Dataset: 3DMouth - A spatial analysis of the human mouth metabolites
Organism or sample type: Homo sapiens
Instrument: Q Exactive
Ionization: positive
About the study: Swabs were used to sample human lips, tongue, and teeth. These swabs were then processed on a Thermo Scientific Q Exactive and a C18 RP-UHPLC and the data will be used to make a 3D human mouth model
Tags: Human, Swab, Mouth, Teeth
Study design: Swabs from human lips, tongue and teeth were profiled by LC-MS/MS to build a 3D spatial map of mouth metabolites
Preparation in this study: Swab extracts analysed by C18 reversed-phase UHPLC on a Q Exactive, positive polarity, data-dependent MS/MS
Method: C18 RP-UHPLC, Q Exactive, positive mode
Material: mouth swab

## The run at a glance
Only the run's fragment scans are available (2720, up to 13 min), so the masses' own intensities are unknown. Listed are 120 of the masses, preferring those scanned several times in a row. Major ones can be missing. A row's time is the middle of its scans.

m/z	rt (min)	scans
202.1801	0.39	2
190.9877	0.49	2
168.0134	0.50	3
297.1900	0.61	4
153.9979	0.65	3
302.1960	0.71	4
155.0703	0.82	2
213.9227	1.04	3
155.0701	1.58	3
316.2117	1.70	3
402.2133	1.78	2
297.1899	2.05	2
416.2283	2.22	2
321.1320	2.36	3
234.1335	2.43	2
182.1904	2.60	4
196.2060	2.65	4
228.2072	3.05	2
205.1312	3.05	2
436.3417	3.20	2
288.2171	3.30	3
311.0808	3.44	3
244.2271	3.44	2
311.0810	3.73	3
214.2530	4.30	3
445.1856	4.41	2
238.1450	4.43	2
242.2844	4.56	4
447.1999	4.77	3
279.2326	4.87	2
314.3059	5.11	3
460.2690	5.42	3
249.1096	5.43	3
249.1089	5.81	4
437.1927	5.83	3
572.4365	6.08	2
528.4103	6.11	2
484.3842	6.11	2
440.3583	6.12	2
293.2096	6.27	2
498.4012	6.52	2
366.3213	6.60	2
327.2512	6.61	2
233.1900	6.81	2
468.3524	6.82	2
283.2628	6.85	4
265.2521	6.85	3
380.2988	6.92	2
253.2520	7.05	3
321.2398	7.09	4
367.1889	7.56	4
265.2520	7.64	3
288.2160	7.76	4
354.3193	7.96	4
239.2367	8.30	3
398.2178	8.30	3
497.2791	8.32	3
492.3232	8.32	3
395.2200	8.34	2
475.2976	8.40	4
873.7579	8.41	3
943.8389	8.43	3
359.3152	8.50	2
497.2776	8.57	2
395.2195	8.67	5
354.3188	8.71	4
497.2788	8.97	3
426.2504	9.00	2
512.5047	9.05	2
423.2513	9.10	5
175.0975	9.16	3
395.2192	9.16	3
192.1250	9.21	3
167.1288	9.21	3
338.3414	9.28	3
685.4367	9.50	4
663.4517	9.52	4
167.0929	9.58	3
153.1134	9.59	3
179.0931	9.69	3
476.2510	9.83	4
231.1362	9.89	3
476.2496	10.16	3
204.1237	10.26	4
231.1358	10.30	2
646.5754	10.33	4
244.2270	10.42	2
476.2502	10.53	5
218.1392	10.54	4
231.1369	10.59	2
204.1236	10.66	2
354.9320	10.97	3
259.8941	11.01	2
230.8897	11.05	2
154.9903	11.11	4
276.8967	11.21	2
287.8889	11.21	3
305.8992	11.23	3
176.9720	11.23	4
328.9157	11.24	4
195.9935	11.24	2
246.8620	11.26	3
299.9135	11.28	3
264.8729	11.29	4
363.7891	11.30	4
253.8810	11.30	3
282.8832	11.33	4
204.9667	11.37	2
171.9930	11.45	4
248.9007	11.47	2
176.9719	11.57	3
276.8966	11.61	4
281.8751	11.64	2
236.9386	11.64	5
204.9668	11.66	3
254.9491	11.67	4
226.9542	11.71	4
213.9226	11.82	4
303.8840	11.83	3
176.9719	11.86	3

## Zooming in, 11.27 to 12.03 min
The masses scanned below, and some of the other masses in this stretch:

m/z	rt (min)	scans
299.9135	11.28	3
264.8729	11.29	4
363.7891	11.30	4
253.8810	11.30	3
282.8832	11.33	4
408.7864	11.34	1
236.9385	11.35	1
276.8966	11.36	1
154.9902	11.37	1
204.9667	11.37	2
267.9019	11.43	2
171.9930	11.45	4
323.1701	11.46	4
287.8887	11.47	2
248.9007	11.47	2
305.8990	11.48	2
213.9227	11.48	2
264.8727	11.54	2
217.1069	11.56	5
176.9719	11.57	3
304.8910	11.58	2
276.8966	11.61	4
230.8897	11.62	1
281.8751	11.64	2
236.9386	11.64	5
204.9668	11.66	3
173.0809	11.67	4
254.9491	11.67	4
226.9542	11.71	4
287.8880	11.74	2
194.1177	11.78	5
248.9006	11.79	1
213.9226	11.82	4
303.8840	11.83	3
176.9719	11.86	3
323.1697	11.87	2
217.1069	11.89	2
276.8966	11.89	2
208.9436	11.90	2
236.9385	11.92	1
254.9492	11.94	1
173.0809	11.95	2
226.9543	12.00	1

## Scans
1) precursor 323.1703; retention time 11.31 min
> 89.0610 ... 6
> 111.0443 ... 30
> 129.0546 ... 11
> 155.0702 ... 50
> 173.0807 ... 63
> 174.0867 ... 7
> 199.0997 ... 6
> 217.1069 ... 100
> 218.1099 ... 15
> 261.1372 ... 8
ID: The ion is C14H27O8+. Likely class: Fatty Acyls.

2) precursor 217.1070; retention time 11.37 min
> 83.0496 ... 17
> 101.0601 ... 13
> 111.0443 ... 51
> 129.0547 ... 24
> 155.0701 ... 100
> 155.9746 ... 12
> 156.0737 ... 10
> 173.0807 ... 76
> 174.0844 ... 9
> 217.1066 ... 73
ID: The ion is C10H17O5+.

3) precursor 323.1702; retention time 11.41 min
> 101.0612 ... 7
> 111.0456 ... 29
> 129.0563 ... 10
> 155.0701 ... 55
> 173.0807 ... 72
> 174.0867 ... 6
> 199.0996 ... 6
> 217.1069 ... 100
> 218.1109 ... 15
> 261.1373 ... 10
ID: The ion is C14H27O8+. Likely class: Fatty Acyls.

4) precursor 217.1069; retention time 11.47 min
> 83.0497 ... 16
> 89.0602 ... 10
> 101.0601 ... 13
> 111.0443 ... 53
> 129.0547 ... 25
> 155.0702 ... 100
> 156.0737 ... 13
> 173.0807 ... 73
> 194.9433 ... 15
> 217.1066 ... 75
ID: The ion is C10H17O5+.

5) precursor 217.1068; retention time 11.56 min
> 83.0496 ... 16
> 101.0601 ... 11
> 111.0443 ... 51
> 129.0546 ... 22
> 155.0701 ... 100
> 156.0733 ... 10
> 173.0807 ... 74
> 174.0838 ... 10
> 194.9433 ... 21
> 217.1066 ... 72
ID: The ion is C10H17O5+.

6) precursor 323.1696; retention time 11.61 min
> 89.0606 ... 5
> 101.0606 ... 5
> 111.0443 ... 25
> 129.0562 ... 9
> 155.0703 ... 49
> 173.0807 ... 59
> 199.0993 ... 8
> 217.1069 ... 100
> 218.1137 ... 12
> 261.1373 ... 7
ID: The ion is C14H27O8+.

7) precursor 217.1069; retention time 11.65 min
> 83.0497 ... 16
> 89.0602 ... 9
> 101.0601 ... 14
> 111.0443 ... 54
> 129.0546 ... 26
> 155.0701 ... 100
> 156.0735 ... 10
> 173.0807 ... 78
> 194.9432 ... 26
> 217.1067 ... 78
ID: The ion is C10H17O5+.

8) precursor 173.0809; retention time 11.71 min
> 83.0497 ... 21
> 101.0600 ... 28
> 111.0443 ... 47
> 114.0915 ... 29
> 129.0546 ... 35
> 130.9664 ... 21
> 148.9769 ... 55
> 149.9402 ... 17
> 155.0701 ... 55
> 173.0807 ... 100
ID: The ion is C8H13O4+. Possibly formed in the source.

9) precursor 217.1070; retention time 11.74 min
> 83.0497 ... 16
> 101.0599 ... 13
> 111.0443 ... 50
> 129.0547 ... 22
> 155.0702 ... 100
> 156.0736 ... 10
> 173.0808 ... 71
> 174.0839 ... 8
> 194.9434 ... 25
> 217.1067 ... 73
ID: The ion is C10H17O5+.

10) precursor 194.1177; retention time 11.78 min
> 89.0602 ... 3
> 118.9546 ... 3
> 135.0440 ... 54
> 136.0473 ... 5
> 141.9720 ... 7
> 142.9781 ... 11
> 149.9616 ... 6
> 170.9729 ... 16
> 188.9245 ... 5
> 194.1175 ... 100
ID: The ion is C11H16NO2+.

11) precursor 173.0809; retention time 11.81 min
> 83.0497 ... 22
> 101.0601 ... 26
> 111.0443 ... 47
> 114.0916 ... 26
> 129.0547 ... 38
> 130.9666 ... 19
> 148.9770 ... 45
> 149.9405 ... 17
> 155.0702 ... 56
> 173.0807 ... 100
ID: The ion is C8H13O4+. Possibly formed in the source.

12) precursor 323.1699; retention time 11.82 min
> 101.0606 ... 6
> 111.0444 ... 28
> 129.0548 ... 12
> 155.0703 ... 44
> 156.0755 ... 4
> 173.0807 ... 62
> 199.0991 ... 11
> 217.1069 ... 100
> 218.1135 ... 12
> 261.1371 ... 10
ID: The ion is C14H27O8+. Likely class: Fatty Acyls.

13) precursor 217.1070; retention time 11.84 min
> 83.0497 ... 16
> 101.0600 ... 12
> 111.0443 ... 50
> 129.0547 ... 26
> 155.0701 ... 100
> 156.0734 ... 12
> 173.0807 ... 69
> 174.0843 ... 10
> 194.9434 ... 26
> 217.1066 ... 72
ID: The ion is C10H17O5+.

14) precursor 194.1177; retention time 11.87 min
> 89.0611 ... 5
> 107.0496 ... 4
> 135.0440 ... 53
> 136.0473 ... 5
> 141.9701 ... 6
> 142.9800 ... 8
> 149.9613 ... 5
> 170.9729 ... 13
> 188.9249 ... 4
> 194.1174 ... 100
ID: The ion is C11H16NO2+.

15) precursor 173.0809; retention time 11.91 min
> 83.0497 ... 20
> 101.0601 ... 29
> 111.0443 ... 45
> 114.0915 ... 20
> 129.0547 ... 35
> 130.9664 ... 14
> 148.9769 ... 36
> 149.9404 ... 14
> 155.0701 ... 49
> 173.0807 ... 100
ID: The ion is C8H13O4+. Possibly formed in the source.

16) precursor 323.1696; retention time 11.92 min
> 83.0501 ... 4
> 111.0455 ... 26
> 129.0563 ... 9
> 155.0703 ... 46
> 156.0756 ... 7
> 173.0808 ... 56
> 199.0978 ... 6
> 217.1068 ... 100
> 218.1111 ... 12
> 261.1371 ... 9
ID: The ion is C14H27O8+.

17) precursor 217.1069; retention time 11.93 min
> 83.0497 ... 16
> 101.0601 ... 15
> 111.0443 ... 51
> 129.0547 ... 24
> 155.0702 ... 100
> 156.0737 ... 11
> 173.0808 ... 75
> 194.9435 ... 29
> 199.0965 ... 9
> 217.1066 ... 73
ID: The ion is C10H17O5+.

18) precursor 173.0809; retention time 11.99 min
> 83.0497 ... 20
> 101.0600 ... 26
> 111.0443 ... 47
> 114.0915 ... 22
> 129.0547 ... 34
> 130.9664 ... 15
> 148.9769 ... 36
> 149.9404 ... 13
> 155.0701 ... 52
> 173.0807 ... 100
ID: The ion is C8H13O4+. Possibly formed in the source.

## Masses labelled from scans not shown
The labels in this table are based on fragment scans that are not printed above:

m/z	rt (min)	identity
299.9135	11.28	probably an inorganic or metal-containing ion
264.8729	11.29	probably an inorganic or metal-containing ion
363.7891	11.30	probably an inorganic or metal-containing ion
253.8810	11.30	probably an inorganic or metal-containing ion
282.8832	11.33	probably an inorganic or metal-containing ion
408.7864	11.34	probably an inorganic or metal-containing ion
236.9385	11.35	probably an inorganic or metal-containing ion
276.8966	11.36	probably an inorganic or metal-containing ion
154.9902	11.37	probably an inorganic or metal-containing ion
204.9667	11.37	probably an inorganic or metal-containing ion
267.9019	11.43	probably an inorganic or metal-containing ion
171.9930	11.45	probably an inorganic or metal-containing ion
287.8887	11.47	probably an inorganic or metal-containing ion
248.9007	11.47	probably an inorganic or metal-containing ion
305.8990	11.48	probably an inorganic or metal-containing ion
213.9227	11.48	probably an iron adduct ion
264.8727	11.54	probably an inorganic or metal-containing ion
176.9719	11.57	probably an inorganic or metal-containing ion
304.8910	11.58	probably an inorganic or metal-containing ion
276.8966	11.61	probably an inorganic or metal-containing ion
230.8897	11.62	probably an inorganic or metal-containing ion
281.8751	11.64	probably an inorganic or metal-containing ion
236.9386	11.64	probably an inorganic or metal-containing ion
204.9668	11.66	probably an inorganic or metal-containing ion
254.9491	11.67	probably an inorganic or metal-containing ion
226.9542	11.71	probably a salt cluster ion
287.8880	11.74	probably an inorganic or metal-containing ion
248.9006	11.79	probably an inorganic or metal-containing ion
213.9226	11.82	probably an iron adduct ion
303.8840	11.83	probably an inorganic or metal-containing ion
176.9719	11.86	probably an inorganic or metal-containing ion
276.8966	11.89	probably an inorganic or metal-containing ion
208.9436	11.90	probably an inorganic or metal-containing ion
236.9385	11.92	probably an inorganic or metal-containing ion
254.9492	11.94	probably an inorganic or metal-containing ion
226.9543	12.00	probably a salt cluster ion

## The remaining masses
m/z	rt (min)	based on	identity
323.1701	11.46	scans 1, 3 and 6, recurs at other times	C14H27O8+ (perhaps background, or a peak's tail)
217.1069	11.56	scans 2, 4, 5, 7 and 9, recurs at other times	C10H17O5+ (perhaps background, or a peak's tail)
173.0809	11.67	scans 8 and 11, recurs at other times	C8H13O4+ (perhaps background, or a peak's tail)
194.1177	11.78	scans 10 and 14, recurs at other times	C11H16NO2+ (perhaps background, or a peak's tail)
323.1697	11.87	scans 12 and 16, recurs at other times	C14H27O8+ (perhaps background, or a peak's tail)
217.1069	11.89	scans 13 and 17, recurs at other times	C10H17O5+ (perhaps background, or a peak's tail)
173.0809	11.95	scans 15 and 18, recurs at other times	C8H13O4+ (perhaps background, or a peak's tail)